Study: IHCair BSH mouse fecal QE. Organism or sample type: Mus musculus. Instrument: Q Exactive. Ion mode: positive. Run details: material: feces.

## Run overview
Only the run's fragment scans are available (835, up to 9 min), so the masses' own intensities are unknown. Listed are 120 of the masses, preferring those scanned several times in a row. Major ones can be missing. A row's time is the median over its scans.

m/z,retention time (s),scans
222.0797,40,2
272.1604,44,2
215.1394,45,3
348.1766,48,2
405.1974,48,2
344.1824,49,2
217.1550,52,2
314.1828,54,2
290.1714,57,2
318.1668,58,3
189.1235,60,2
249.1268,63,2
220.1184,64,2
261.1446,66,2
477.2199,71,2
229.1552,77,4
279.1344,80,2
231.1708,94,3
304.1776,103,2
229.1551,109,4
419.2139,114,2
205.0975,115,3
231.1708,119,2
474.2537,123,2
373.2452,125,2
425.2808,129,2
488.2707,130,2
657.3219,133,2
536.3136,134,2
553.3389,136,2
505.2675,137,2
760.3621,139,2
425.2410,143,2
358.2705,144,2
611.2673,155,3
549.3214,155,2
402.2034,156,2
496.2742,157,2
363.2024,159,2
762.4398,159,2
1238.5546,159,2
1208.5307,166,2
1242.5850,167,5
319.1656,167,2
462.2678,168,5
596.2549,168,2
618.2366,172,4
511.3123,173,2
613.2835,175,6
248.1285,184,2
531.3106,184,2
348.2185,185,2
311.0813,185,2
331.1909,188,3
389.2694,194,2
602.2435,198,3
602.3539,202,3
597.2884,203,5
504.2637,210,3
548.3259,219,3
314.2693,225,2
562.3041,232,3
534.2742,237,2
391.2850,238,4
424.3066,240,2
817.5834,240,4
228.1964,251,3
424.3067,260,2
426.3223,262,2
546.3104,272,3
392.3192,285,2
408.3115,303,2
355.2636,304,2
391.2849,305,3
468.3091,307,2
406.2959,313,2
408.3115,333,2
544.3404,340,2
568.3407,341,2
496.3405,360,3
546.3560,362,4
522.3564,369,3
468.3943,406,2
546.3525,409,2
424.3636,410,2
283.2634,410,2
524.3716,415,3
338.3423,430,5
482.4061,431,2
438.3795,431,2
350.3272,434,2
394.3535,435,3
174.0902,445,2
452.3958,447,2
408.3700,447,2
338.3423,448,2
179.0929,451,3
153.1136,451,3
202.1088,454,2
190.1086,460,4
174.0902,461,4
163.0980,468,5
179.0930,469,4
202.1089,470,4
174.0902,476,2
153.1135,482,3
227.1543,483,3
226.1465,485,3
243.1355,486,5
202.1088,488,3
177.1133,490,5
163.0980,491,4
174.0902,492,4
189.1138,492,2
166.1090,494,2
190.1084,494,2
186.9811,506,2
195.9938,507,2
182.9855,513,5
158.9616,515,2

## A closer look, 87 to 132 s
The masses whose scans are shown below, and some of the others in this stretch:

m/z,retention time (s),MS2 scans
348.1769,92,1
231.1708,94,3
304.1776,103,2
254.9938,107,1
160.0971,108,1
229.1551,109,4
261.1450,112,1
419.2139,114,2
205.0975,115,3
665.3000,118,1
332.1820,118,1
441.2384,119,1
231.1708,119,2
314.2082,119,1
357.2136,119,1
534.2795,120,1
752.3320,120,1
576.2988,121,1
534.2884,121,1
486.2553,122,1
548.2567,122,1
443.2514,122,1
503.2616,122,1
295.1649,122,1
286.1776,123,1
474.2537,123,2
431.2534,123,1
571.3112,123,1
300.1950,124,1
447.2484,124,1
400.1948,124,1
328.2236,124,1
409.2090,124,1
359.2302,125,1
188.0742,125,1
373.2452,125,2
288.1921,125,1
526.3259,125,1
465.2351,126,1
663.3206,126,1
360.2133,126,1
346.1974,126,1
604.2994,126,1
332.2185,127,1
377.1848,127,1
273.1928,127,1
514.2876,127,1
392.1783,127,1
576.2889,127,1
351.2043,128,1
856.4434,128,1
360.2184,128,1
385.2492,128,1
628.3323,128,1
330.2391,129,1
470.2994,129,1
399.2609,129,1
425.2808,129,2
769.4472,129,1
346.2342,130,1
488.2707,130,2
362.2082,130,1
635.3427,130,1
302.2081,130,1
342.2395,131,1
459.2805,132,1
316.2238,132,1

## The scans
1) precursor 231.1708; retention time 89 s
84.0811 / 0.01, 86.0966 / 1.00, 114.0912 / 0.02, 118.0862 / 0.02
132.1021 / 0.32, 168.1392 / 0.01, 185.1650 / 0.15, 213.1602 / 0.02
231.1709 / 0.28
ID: [M+H]+ of C11H22N2O3; a weak lead is H-Ile-Val-OH, CCC(C)C(N)C(=O)NC(C(=O)O)C(C)C or something close to it. Estimated probability 0.55.
Structure candidates for C11H22N2O3 [M+H]+, most likely first: H-Ile-Val-OH, CCC(C)C(N)C(=O)NC(C(=O)O)C(C)C, p=0.50; Leucylvaline, CC(C)CC(N)C(=O)NC(C(=O)O)C(C)C, p=0.06; none of these, p=0.44
Peaks: 231.1709 C11H23N2O3+ precursor; 185.1650 C10H21N2O+; 132.1021 C6H14NO2+; 86.0966 C5H12N+

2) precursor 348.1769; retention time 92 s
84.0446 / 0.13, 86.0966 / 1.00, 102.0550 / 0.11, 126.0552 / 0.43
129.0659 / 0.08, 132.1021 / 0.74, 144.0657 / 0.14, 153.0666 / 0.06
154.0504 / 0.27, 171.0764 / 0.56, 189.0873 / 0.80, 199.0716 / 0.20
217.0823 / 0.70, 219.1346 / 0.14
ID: Ion C14H26N3O7+, likely [M+H]+ of C14H25N3O7; structure open. Estimated probability 0.99.
Peaks: 219.1346 C9H19N2O4+; 217.0823 C8H13N2O5+; 199.0716 C8H11N2O4+; 189.0873 C7H13N2O4+; 171.0764 C7H11N2O3+; 154.0504 C7H8NO3+; 153.0666 C7H9N2O2+; 144.0657 C6H10NO3+; 132.1021 C6H14NO2+; 129.0659 C5H9N2O2+; 126.0552 C6H8NO2+; 102.0550 C4H8NO2+; 86.0966 C5H12N+; 84.0446 C4H6NO+

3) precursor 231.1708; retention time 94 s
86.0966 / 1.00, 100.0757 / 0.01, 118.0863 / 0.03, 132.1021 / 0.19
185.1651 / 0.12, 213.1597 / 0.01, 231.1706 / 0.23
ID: [M+H]+ of C11H22N2O3; a weak lead is H-Ile-Val-OH, CCC(C)C(N)C(=O)NC(C(=O)O)C(C)C or something close to it. Estimated probability 0.51. Likely class: Carboxylic acids and derivatives.
Peaks: 231.1706 C11H23N2O3+ precursor; 185.1651 C10H21N2O+; 132.1021 C6H14NO2+; 86.0966 C5H12N+

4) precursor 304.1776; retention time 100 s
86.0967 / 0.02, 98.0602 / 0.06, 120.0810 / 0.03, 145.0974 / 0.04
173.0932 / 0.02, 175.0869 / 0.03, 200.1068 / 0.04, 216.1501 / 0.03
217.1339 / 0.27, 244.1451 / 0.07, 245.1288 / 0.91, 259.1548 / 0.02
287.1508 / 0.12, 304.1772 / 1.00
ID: [M+H]+ of C15H21N5O2; probably N=C(N)NCCCC1NC(=O)C(Cc2ccccc2)NC1=O or a near isomer. Estimated probability 0.75. Likely class: Carboxylic acids and derivatives.
Peaks: 304.1772 C15H22N5O2+ precursor; 287.1508 C15H19N4O2+; 245.1288 C14H17N2O2+; 244.1451 C14H18N3O+; 217.1339 C13H17N2O+; 200.1068 C13H14NO+; 145.0974 C6H13N2O2+; 98.0602 C5H8NO+

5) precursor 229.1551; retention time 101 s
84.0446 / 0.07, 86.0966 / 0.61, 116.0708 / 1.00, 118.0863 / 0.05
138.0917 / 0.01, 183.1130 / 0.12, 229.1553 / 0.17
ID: [M+H]+ of C11H20N2O3; a weak lead is H-Ile-Pro-OH, CCC(C)C(N)C(=O)N1CCCC1C(=O)O or something close to it. Estimated probability 0.51. Likely class: Carboxylic acids and derivatives.
Structure candidates for C11H20N2O3 [M+H]+, most likely first: H-Ile-Pro-OH, CCC(C)C(N)C(=O)N1CCCC1C(=O)O, p=0.18; Leucylproline, CC(C)CC(N)C(=O)N1CCCC1C(=O)O, p=0.14; none of these, p=0.68
Peaks: 229.1553 C11H21N2O3+ precursor; 183.1130 C9H15N2O2+; 118.0863 C5H12NO2+; 116.0708 C5H10NO2+; 86.0966 C5H12N+; 84.0446 C4H6NO+

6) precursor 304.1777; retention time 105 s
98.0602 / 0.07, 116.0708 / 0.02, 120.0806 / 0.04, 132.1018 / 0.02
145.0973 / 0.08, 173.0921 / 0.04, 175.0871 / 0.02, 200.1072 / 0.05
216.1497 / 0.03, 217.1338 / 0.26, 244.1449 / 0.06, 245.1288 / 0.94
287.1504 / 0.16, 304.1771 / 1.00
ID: [M+H]+ of C15H21N5O2; probably N=C(N)NCCCC1NC(=O)C(Cc2ccccc2)NC1=O or a near isomer. Estimated probability 0.74. Likely class: Carboxylic acids and derivatives.
Peaks: 304.1771 C15H22N5O2+ precursor; 287.1504 C15H19N4O2+; 245.1288 C14H17N2O2+; 244.1449 C14H18N3O+; 217.1338 C13H17N2O+; 200.1072 C13H14NO+; 145.0973 C6H13N2O2+; 98.0602 C5H8NO+

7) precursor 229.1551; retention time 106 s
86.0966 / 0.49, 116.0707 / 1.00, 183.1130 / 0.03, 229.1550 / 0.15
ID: [M+H]+ of C11H20N2O3; a weak lead is H-Ile-Pro-OH, CCC(C)C(N)C(=O)N1CCCC1C(=O)O or something close to it. Estimated probability 0.64. Likely class: Carboxylic acids and derivatives.
Structure candidates for C11H20N2O3 [M+H]+, most likely first: H-Ile-Pro-OH, CCC(C)C(N)C(=O)N1CCCC1C(=O)O, p=0.39; Leucylproline, CC(C)CC(N)C(=O)N1CCCC1C(=O)O, p=0.27; 1-[(2S)-2-aminohexanoyl]pyrrolidine-2-carboxylic acid, CCCCC(N)C(=O)N1CCCC1C(=O)O, p=0.03; none of these, p=0.31
Peaks: 229.1550 C11H21N2O3+ precursor; 116.0707 C5H10NO2+; 86.0966 C5H12N+

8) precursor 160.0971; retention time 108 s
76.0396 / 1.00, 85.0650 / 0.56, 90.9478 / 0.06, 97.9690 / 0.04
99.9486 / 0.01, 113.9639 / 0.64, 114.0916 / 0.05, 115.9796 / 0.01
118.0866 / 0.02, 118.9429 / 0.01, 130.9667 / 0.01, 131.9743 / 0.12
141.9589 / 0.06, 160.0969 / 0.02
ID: Ion C7H14NO3+, likely [M+H]+ of C7H13NO3; structure open. Estimated probability 1.00.
Structure candidates for C7H13NO3 [M+H]+, most likely first: Gly-C5:0, CCCCC(=O)NCC(=O)O, p=0.07; Isovalerylglycine, CC(C)CC(=O)NCC(=O)O, p=0.07; none of these, p=0.86
Peaks: 160.0969 C7H14NO3+ precursor; 114.0916 C6H12NO+; 85.0650 C5H9O+; 76.0396 C2H6NO2+

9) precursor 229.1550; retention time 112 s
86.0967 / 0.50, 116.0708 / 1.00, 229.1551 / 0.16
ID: Ion C11H21N2O3+, likely [M+H]+ of C11H20N2O3; structure open. Estimated probability 0.99.
Structure candidates for C11H20N2O3 [M+H]+, most likely first: H-Ile-Pro-OH, CCC(C)C(N)C(=O)N1CCCC1C(=O)O, p=0.29; Leucylproline, CC(C)CC(N)C(=O)N1CCCC1C(=O)O, p=0.17; none of these, p=0.54
Peaks: 229.1551 C11H21N2O3+ precursor; 116.0708 C5H10NO2+; 86.0967 C5H12N+

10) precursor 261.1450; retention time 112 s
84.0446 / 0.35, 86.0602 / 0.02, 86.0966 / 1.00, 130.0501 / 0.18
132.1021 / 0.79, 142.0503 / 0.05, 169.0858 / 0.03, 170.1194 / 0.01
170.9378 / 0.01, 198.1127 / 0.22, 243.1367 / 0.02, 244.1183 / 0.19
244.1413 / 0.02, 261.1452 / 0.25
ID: C11H20N2O5, seen as [M+H]+. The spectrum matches gamma-Glutamylleucine, CC(C)CC(NC(=O)CCC(N)C(=O)O)C(=O)O (MSI level 2). A positional isomer or stereoisomer could give the same spectrum. Compound class: Organic acids and derivatives / Carboxylic acids and derivatives.
Peaks: 261.1452 C11H21N2O5+ precursor; 244.1183 C11H18NO5+; 198.1127 C10H16NO3+; 169.0858 C9H13O3+; 142.0503 C6H8NO3+; 132.1021 C6H14NO2+; 130.0501 C5H8NO3+; 86.0966 C5H12N+; 86.0602 C4H8NO+; 84.0446 C4H6NO+

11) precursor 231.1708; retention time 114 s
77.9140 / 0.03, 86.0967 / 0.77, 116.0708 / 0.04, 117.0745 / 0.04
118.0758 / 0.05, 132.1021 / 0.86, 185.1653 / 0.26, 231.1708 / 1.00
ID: Ion C11H23N2O3+, likely [M+H]+ of C11H22N2O3; structure open. Estimated probability 0.98. Likely class: Carboxylic acids and derivatives.
Structure candidates for C11H22N2O3 [M+H]+, most likely first: Valylleucine, CC(C)CC(NC(=O)C(N)C(C)C)C(=O)O, p=0.25; ValylIsoleucine, CCC(C)C(NC(=O)C(N)C(C)C)C(=O)O, p=0.11; Leucylvaline, CC(C)CC(N)C(=O)NC(C(=O)O)C(C)C, p=0.04; none of these, p=0.60
Peaks: 231.1708 C11H23N2O3+ precursor; 185.1653 C10H21N2O+; 132.1021 C6H14NO2+; 116.0708 C5H10NO2+; 86.0967 C5H12N+

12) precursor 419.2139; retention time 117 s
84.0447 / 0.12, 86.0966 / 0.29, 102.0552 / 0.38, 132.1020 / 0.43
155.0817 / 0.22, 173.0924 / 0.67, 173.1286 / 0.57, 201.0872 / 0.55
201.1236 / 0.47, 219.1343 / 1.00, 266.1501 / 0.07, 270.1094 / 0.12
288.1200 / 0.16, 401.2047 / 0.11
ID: Ion C17H31N4O8+, likely [M+H]+ of C17H30N4O8; structure open. Estimated probability 0.99.
Structure candidates for C17H30N4O8 [M+H]+, most likely first: CC(C)CC(NC(=O)C(CO)NC(=O)C(CCC(=O)O)NC(=O)C(C)N)C(=O)O (in silico), p=0.13; CCC(C)C(NC(=O)C(CO)NC(=O)C(CCC(=O)O)NC(=O)C(C)N)C(=O)O (in silico), p=0.04; none of these, p=0.83
Peaks: 401.2047 C17H29N4O7+; 288.1200 C11H18N3O6+; 270.1094 C11H16N3O5+; 266.1501 C13H20N3O3+; 219.1343 C9H19N2O4+; 201.1236 C9H17N2O3+; 201.0872 C8H13N2O4+; 173.1286 C8H17N2O2+; 173.0924 C7H13N2O3+; 155.0817 C7H11N2O2+; 132.1020 C6H14NO2+; 102.0552 C4H8NO2+; 86.0966 C5H12N+; 84.0447 C4H6NO+

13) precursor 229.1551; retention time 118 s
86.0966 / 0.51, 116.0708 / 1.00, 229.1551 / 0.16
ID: Ion C11H21N2O3+, likely [M+H]+ of C11H20N2O3; structure open. Estimated probability 0.99.
Structure candidates for C11H20N2O3 [M+H]+, most likely first: H-Ile-Pro-OH, CCC(C)C(N)C(=O)N1CCCC1C(=O)O, p=0.29; Leucylproline, CC(C)CC(N)C(=O)N1CCCC1C(=O)O, p=0.17; none of these, p=0.54
Peaks: 229.1551 C11H21N2O3+ precursor; 116.0708 C5H10NO2+; 86.0966 C5H12N+

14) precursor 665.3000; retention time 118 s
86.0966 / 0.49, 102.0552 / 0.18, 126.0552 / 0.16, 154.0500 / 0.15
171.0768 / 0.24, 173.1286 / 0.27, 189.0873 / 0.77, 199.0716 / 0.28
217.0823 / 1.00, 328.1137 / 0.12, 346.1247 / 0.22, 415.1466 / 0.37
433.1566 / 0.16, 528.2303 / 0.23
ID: Ion C26H45N6O14+, likely [M+H]+ of C26H44N6O14; structure open. Estimated probability 0.97. Likely class: Polypeptides.
Peaks: 346.1247 C13H20N3O8+; 217.0823 C8H13N2O5+; 199.0716 C8H11N2O4+; 189.0873 C7H13N2O4+; 173.1286 C8H17N2O2+; 171.0768 C7H11N2O3+; 154.0500 C7H8NO3+; 126.0552 C6H8NO2+; 102.0552 C4H8NO2+; 86.0966 C5H12N+

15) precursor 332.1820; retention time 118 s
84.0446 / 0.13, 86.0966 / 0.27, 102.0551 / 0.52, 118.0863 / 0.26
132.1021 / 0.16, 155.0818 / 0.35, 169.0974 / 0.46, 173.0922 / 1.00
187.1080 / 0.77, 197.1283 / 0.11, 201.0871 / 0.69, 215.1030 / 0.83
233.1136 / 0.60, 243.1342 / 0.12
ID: Ion C14H26N3O6+, likely [M+H]+ of C14H25N3O6; structure open. Estimated probability 0.94.
Structure candidates for C14H25N3O6 [M+H]+, most likely first: Asp-Val-Val, CC(C)C(NC(=O)C(NC(=O)C(N)CC(=O)O)C(C)C)C(=O)O, p=0.14; none of these, p=0.86
Peaks: 243.1342 C11H19N2O4+; 233.1136 C9H17N2O5+; 215.1030 C9H15N2O4+; 201.0871 C8H13N2O4+; 197.1283 C10H17N2O2+; 187.1080 C8H15N2O3+; 173.0922 C7H13N2O3+; 169.0974 C8H13N2O2+; 155.0818 C7H11N2O2+; 132.1021 C6H14NO2+; 118.0863 C5H12NO2+; 102.0551 C4H8NO2+; 86.0966 C5H12N+; 84.0446 C4H6NO+

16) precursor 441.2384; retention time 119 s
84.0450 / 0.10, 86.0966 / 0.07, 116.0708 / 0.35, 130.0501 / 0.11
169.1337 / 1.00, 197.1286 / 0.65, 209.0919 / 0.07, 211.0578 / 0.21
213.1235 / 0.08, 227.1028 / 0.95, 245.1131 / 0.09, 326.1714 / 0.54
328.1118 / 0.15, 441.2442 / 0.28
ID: Small ions: 169.1337 C9H17N2O+, 130.0501 C5H8NO3+, 116.0708 C5H10NO2+, 86.0966 C5H12N+, 84.0450 C4H6NO+. Formula: undetermined. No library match.

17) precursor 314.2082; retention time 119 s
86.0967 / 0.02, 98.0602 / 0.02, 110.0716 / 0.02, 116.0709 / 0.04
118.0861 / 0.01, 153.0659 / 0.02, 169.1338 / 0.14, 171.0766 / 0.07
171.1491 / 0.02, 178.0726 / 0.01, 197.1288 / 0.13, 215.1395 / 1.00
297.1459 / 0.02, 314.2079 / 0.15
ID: [M+H]+ of C15H27N3O4; probably Val-Pro-Val, CC(C)C(N)C(=O)N1CCCC1C(=O)NC(C(=O)O)C(C)C or a near isomer. Estimated probability 0.70.
Peaks: 314.2079 C15H28N3O4+ precursor; 215.1395 C10H19N2O3+; 197.1288 C10H17N2O2+; 171.0766 C7H11N2O3+; 169.1338 C9H17N2O+

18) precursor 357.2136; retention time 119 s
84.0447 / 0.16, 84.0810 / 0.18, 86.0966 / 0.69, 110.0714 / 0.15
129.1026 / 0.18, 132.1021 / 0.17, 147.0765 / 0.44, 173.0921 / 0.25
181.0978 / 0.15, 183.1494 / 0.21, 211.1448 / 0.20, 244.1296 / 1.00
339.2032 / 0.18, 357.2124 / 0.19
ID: [M+H]+ of C16H28N4O5; a weak lead is Ile-Pro-Gln, CCC(C)C(N)C(=O)N1CCCC1C(=O)NC(CCC(N)=O)C(=O)O or something close to it. Estimated probability 0.50.
Structure candidates for C16H28N4O5 [M+H]+, most likely first: Ile-Pro-Gln, CCC(C)C(N)C(=O)N1CCCC1C(=O)NC(CCC(N)=O)C(=O)O, p=0.12; Leu-Pro-Gln, CC(C)CC(N)C(=O)N1CCCC1C(=O)NC(CCC(N)=O)C(=O)O, p=0.12; none of these, p=0.76
Peaks: 357.2124 C16H29N4O5+ precursor; 339.2032 C16H27N4O4+; 244.1296 C10H18N3O4+; 211.1448 C11H19N2O2+; 183.1494 C10H19N2O+; 181.0978 C9H13N2O2+; 173.0921 C7H13N2O3+; 147.0765 C5H11N2O3+; 132.1021 C6H14NO2+; 129.1026 C6H13N2O+; 110.0714 C5H8N3+; 86.0966 C5H12N+; 84.0810 C5H10N+; 84.0447 C4H6NO+

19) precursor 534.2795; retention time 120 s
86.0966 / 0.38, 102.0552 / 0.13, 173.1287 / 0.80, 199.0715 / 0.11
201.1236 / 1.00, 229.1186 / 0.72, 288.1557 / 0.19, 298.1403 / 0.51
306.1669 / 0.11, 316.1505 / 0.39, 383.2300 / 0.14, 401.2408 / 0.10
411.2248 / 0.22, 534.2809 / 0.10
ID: Ion C22H40N5O10+, likely [M+H]+ of C22H39N5O10; structure open. A better scan would help confirm this. Estimated probability 0.82.
Peaks: 534.2809 C22H40N5O10+ precursor; 411.2248 C19H31N4O6+; 401.2408 C18H33N4O6+; 383.2300 C18H31N4O5+; 316.1505 C13H22N3O6+; 306.1669 C12H24N3O6+; 298.1403 C13H20N3O5+; 288.1557 C12H22N3O5+; 229.1186 C10H17N2O4+; 201.1236 C9H17N2O3+; 199.0715 C8H11N2O4+; 173.1287 C8H17N2O2+; 102.0552 C4H8NO2+; 86.0966 C5H12N+

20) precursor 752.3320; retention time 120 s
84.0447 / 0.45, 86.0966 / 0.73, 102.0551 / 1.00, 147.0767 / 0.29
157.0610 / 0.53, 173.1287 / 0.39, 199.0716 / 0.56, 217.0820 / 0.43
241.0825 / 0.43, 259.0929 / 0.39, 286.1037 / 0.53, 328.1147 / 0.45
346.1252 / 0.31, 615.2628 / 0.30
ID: Tentative composition C29H50N7O16+. Estimated probability 0.62.
Peaks: 286.1037 C11H16N3O6+; 259.0929 C10H15N2O6+; 241.0825 C10H13N2O5+; 217.0820 C8H13N2O5+; 199.0716 C8H11N2O4+; 173.1287 C8H17N2O2+; 157.0610 C6H9N2O3+; 147.0767 C5H11N2O3+; 102.0551 C4H8NO2+; 86.0966 C5H12N+; 84.0447 C4H6NO+

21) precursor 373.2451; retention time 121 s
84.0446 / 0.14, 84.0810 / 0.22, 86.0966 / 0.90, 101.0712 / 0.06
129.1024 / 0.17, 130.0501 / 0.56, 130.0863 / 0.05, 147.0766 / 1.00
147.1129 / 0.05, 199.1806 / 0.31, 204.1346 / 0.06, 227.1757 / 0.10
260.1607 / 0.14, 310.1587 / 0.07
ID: Ion C17H33N4O5+, likely [M+H]+ of C17H32N4O5; structure open. Estimated probability 0.96.
Peaks: 260.1607 C11H22N3O4+; 227.1757 C12H23N2O2+; 204.1346 C8H18N3O3+; 199.1806 C11H23N2O+; 147.1129 C6H15N2O2+; 147.0766 C5H11N2O3+; 130.0863 C6H12NO2+; 130.0501 C5H8NO3+; 129.1024 C6H13N2O+; 101.0712 C4H9N2O+; 86.0966 C5H12N+; 84.0810 C5H10N+; 84.0446 C4H6NO+

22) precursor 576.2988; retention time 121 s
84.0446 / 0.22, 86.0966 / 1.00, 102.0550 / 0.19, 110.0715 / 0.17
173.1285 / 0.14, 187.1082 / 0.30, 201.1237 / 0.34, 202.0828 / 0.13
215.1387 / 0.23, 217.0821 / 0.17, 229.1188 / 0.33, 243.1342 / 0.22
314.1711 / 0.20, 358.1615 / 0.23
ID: Small ions: 173.1285 C8H17N2O2+, 110.0715 C5H8N3+, 102.0550 C4H8NO2+, 86.0966 C5H12N+, 84.0446 C4H6NO+. Formula: undetermined. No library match.

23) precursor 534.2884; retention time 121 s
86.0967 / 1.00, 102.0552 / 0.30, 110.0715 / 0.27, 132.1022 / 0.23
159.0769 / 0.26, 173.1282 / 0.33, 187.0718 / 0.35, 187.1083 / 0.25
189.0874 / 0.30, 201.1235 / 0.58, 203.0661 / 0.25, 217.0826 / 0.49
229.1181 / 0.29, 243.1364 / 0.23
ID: Small ions: 159.0769 C6H11N2O3+, 132.1022 C6H14NO2+, 110.0715 C5H8N3+, 102.0552 C4H8NO2+, 86.0967 C5H12N+. Formula: undetermined. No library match.

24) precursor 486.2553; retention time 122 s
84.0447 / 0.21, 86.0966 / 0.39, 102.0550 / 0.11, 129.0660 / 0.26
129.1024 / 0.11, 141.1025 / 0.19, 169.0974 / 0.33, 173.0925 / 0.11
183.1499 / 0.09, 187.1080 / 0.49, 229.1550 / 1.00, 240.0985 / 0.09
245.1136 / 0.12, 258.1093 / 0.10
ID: Ion C21H36N5O8+, likely [M+H]+ of C21H35N5O8; structure open. A better scan would help confirm this. Estimated probability 0.74.
Peaks: 258.1093 C10H16N3O5+; 245.1136 C10H17N2O5+; 240.0985 C10H14N3O4+; 229.1550 C11H21N2O3+; 187.1080 C8H15N2O3+; 183.1499 C10H19N2O+; 173.0925 C7H13N2O3+; 169.0974 C8H13N2O2+; 141.1025 C7H13N2O+; 129.1024 C6H13N2O+; 129.0660 C5H9N2O2+; 102.0550 C4H8NO2+; 86.0966 C5H12N+; 84.0447 C4H6NO+

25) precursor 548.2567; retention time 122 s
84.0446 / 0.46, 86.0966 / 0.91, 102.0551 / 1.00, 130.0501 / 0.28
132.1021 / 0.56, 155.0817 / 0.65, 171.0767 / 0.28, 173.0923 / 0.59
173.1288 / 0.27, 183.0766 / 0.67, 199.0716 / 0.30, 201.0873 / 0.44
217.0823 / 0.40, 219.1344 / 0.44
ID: Ion C22H38N5O11+, likely [M+H]+ of C22H37N5O11; structure open. Estimated probability 0.98.
Structure candidates for C22H37N5O11 [M+H]+, most likely first: CC(C)CC(NC(=O)C(CO)NC(=O)C(CCC(=O)O)NC(=O)C(C)NC(=O)C(N)CCC(=O)O)C(=O)O (in silico), p=0.15; none of these, p=0.85
Peaks: 219.1344 C9H19N2O4+; 217.0823 C8H13N2O5+; 201.0873 C8H13N2O4+; 199.0716 C8H11N2O4+; 183.0766 C8H11N2O3+; 173.1288 C8H17N2O2+; 173.0923 C7H13N2O3+; 171.0767 C7H11N2O3+; 155.0817 C7H11N2O2+; 132.1021 C6H14NO2+; 130.0501 C5H8NO3+; 102.0551 C4H8NO2+; 86.0966 C5H12N+; 84.0446 C4H6NO+

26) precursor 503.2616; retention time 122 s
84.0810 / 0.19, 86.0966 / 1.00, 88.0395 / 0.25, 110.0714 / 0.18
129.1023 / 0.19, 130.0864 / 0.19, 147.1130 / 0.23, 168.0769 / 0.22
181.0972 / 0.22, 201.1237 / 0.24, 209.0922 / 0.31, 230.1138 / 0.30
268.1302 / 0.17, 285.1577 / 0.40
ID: Ion C24H35N6O6+, likely [M+H]+ of C24H34N6O6; structure open. Estimated probability 0.88. Likely class: Polypeptides. A better scan would help confirm this.
Structure candidates for C24H34N6O6 [M+H]+, most likely first: CC(C)C(NC(=O)C(NC(=O)C(Cc1cnc[nH]1)NC(=O)C(N)Cc1ccccc1)C(C)O)C(=O)O (in silico), p=0.18; none of these, p=0.82
Peaks: 285.1577 C14H23NO5+•; 268.1302 C12H18N3O4+; 230.1138 C9H16N3O4+; 209.0922 C10H13N2O3+; 201.1237 C9H17N2O3+; 181.0972 C9H13N2O2+; 168.0769 C7H10N3O2+; 147.1130 C6H15N2O2+; 130.0864 C6H12NO2+; 129.1023 C6H13N2O+; 110.0714 C5H8N3+; 88.0395 C3H6NO2+; 86.0966 C5H12N+; 84.0810 C5H10N+

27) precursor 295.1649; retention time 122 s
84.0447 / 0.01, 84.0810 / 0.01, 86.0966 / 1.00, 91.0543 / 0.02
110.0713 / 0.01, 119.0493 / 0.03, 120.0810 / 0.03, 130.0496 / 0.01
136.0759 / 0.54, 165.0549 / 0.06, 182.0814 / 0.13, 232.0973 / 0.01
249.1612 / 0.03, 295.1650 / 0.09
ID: Putatively Ile-Tyr (C15H22N2O4, [M+H]+): CCC(C)C(N)C(=O)NC(Cc1ccc(O)cc1)C(=O)O Regioisomers cannot be ruled out by MS2.
Peaks: 295.1650 C15H23N2O4+ precursor; 182.0814 C9H12NO3+; 165.0549 C9H9O3+; 136.0759 C8H10NO+; 120.0810 C8H10N+; 119.0493 C8H7O+; 91.0543 C7H7+; 86.0966 C5H12N+; 84.0810 C5H10N+

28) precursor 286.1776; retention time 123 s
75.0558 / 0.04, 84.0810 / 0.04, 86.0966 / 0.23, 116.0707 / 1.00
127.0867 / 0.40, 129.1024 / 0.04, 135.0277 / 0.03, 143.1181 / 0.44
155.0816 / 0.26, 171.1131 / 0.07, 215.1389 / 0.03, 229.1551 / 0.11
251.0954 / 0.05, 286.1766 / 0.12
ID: Composition C13H24N3O4+; not identified further. Estimated probability 1.00. Likely class: Carboxylic acids and derivatives.
Peaks: 286.1766 C13H24N3O4+ precursor; 229.1551 C11H21N2O3+; 171.1131 C8H15N2O2+; 155.0816 C7H11N2O2+; 143.1181 C7H15N2O+; 127.0867 C6H11N2O+; 116.0707 C5H10NO2+; 86.0966 C5H12N+; 84.0810 C5H10N+; 75.0558 C2H7N2O+

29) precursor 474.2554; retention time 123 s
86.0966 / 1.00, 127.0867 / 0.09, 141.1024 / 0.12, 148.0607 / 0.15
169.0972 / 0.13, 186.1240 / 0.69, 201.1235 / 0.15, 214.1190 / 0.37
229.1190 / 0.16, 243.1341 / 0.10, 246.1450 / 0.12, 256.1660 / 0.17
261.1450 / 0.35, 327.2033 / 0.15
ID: Tentative composition C20H36N5O8+. A better scan would help confirm this. Estimated probability 0.70.
Peaks: 327.2033 C15H27N4O4+; 261.1450 C11H21N2O5+; 256.1660 C12H22N3O3+; 246.1450 C10H20N3O4+; 243.1341 C11H19N2O4+; 229.1190 C10H17N2O4+; 214.1190 C9H16N3O3+; 201.1235 C9H17N2O3+; 186.1240 C8H16N3O2+; 169.0972 C8H13N2O2+; 148.0607 C5H10NO4+; 141.1024 C7H13N2O+; 127.0867 C6H11N2O+; 86.0966 C5H12N+

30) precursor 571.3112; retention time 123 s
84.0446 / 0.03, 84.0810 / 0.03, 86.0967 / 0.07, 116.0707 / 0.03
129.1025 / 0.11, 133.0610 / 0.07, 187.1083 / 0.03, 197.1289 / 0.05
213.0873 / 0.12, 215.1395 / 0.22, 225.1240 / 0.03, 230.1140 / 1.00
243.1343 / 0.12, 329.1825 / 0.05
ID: [M+H]+ of C25H42N6O9; a weak lead is CCC(C)C(NC(=O)C(N)CCC(=O)O)C(=O)NC(C(=O)N1CCCC1C(=O)NC(CC(N)=O)C(=O)O)C(C)C or something close to it. Estimated probability 0.53. Likely class: Polypeptides.
Structure candidates for C25H42N6O9 [M+H]+, most likely first: CCC(C)C(NC(=O)C(N)CCC(=O)O)C(=O)NC(C(=O)N1CCCC1C(=O)NC(CC(N)=O)C(=O)O)C(C)C, p=0.28; none of these, p=0.72
Peaks: 329.1825 C14H25N4O5+; 243.1343 C11H19N2O4+; 230.1140 C9H16N3O4+; 215.1395 C10H19N2O3+; 213.0873 C9H13N2O4+; 197.1289 C10H17N2O2+; 133.0610 C4H9N2O3+; 129.1025 C6H13N2O+; 86.0967 C5H12N+

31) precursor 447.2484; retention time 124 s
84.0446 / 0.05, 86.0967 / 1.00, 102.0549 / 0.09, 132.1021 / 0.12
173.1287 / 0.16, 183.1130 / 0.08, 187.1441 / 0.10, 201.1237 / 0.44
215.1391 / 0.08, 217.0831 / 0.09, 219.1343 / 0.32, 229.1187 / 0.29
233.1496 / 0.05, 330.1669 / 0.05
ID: Small ions: 173.1287 C8H17N2O2+, 132.1021 C6H14NO2+, 102.0549 C4H8NO2+, 86.0967 C5H12N+, 84.0446 C4H6NO+. Formula: undetermined. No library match.

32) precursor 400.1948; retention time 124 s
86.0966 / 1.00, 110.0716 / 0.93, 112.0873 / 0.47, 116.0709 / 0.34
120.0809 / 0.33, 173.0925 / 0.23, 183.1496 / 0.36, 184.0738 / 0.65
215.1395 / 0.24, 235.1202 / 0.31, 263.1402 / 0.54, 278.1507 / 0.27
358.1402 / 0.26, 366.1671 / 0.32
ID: Small ions: 173.0925 C7H13N2O3+, 120.0809 C8H10N+, 116.0709 C5H10NO2+, 112.0873 C5H10N3+, 110.0716 C5H8N3+, 86.0966 C5H12N+. Formula: undetermined. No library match.

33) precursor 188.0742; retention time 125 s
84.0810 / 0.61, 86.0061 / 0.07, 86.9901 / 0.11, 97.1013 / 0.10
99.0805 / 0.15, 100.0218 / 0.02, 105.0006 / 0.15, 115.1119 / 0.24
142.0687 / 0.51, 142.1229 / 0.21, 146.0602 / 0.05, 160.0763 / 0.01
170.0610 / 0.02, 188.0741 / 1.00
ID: Composition C8H14NO2S+; not identified further. Estimated probability 0.99. Likely class: Carboxylic acids and derivatives.
Structure candidates for C8H13NO2S [M+H]+, most likely first: CC(C)CC1=NC(C(=O)O)CS1, p=0.17; CCCCC1=NC(C(=O)O)CS1 (in silico), p=0.16; 2-butan-2-yl-4,5-dihydro-1,3-thiazole-4-carboxylic acid, CCC(C)C1=NC(C(=O)O)CS1, p=0.10; 2-tert-butyl-4,5-dihydro-1,3-thiazole-4-carboxylic acid, CC(C)(C)C1=NC(C(=O)O)CS1, p=0.04; none of these, p=0.53
Peaks: 188.0741 C8H14NO2S+ precursor; 142.0687 C7H12NS+; 105.0006 C3H5O2S+; 100.0218 C4H6NS+; 99.0805 C6H11O+; 97.1013 C7H13+; 86.9901 C3H3OS+; 86.0061 C3H4NS+; 84.0810 C5H10N+

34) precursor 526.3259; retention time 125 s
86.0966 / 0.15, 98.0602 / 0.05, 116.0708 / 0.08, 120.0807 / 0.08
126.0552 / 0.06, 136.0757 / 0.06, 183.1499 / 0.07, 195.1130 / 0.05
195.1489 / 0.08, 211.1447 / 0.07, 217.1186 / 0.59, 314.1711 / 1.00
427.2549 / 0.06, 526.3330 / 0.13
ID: Ion C25H44N5O7+, likely [M+H]+ of C25H43N5O7; structure open. Estimated probability 0.94. Likely class: Polypeptides.
Structure candidates for C25H43N5O7 [M+H]+, most likely first: CCC(C)C(NC(=O)C(N)C(C)C)C(=O)N1CCCC1C(=O)N1CCCC1C(=O)NC(C(=O)O)C(C)O (in silico), p=0.10; CC(C)CC(NC(=O)C(N)C(C)C)C(=O)N1CCCC1C(=O)N1CCCC1C(=O)NC(C(=O)O)C(C)O (in silico), p=0.07; none of these, p=0.83
Peaks: 427.2549 C20H35N4O6+; 314.1711 C14H24N3O5+; 217.1186 C9H17N2O4+; 211.1447 C11H19N2O2+; 195.1489 C11H19N2O+; 195.1130 C10H15N2O2+; 183.1499 C10H19N2O+; 136.0757 C8H10NO+; 126.0552 C6H8NO2+; 120.0807 C8H10N+; 116.0708 C5H10NO2+; 98.0602 C5H8NO+; 86.0966 C5H12N+

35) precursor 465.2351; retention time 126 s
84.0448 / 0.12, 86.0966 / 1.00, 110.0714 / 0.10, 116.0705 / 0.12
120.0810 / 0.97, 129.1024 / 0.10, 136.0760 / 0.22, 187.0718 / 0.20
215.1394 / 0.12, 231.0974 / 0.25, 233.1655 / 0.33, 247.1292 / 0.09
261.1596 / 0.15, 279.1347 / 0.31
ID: Ion C22H33N4O7+, likely [M+H]+ of C22H32N4O7; structure open. Estimated probability 0.91. Likely class: Polypeptides.
Peaks: 279.1347 C14H19N2O4+; 261.1596 C15H21N2O2+; 247.1292 C10H19N2O5+; 233.1655 C14H21N2O+; 231.0974 C9H15N2O5+; 215.1394 C10H19N2O3+; 187.0718 C7H11N2O4+; 136.0760 C8H10NO+; 129.1024 C6H13N2O+; 120.0810 C8H10N+; 116.0705 C5H10NO2+; 110.0714 C5H8N3+; 86.0966 C5H12N+; 84.0448 C4H6NO+

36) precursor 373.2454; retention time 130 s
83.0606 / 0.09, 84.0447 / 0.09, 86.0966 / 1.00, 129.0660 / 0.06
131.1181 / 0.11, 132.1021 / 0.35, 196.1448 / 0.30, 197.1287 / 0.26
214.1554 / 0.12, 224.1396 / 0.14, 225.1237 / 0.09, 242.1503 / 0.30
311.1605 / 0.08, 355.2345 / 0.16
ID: [M+H]+ of C17H32N4O5; a weak lead is Gln-Leu-Ile, CCC(C)C(NC(=O)C(CC(C)C)NC(=O)C(N)CCC(N)=O)C(=O)O or something close to it. Estimated probability 0.51. Likely class: Carboxylic acids and derivatives.
Peaks: 355.2345 C17H31N4O4+; 242.1503 C11H20N3O3+; 225.1237 C11H17N2O3+; 224.1396 C11H18N3O2+; 214.1554 C10H20N3O2+; 197.1287 C10H17N2O2+; 196.1448 C10H18N3O+; 132.1021 C6H14NO2+; 131.1181 C6H15N2O+; 129.0660 C5H9N2O2+; 86.0966 C5H12N+; 84.0447 C4H6NO+; 83.0606 C4H7N2+

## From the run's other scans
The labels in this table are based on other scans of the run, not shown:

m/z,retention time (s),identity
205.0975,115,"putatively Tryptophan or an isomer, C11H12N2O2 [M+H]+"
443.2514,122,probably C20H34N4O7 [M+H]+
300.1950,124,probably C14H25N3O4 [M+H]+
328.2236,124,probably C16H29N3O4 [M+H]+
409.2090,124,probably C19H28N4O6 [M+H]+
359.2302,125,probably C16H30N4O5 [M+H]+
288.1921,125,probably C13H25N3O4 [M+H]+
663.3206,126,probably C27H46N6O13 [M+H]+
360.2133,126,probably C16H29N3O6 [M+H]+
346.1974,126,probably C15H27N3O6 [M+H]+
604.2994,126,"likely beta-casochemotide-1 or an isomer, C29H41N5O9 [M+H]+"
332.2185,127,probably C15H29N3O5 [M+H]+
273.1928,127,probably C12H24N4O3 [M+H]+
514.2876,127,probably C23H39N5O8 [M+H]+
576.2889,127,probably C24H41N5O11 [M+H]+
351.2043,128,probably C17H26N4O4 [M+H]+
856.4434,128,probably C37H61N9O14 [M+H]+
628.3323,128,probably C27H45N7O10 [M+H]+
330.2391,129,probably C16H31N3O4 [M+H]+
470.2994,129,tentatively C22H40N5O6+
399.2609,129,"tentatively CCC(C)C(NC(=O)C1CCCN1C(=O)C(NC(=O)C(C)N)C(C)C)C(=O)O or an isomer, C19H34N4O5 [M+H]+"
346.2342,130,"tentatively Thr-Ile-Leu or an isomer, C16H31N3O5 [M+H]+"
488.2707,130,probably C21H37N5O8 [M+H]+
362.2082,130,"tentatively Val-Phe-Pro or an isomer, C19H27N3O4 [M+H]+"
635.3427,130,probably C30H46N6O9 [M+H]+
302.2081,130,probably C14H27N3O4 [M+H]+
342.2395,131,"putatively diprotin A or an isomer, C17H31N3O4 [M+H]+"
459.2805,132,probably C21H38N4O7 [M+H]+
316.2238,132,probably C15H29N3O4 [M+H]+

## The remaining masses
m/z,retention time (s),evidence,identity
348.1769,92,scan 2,probably C14H25N3O7 [M+H]+
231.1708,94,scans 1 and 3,"tentatively H-Ile-Val-OH or an isomer, C11H22N2O3 [M+H]+"
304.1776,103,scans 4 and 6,"likely N=C(N)NCCCC1NC(=O)C(Cc2ccccc2)NC1=O or an isomer, C15H21N5O2 [M+H]+"
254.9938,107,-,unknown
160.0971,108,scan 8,probably C7H13NO3 [M+H]+
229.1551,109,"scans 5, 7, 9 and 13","tentatively H-Ile-Pro-OH or an isomer, C11H20N2O3 [M+H]+"
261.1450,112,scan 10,"putatively gamma-Glutamylleucine or an isomer, C11H20N2O5 [M+H]+"
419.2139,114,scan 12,probably C17H30N4O8 [M+H]+
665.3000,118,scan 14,probably C26H44N6O14 [M+H]+
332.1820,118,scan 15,probably C14H25N3O6 [M+H]+
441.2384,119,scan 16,unknown
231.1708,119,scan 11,probably C11H22N2O3 [M+H]+
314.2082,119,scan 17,"likely Val-Pro-Val or an isomer, C15H27N3O4 [M+H]+"
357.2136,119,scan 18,"tentatively Ile-Pro-Gln or an isomer, C16H28N4O5 [M+H]+"
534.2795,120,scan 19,probably C22H39N5O10 [M+H]+
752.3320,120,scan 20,tentatively C29H50N7O16+
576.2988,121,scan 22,unknown
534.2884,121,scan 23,unknown
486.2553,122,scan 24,probably C21H35N5O8 [M+H]+
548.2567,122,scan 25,probably C22H37N5O11 [M+H]+
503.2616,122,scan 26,probably C24H34N6O6 [M+H]+
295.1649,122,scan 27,"putatively Ile-Tyr or an isomer, C15H22N2O4 [M+H]+"
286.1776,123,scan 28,C13H24N3O4+
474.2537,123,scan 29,tentatively C20H36N5O8+
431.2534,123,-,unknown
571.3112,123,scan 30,"tentatively CCC(C)C(NC(=O)C(N)CCC(=O)O)C(=O)NC(C(=O)N1CCCC1C(=O)NC(CC(N)=O)C(=O)O)C(C)C or an isomer, C25H42N6O9 [M+H]+"
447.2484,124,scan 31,unknown
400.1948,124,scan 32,unknown
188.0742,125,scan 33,C8H14NO2S+
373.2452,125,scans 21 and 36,"tentatively Gln-Leu-Ile or an isomer, C17H32N4O5 [M+H]+"
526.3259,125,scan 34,probably C25H43N5O7 [M+H]+
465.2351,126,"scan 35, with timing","probably C22H32N4O7 [M+H]+, though it may just be [M+Na]+ of the molecule that gives 443.2514 (C20H34N4O7)"
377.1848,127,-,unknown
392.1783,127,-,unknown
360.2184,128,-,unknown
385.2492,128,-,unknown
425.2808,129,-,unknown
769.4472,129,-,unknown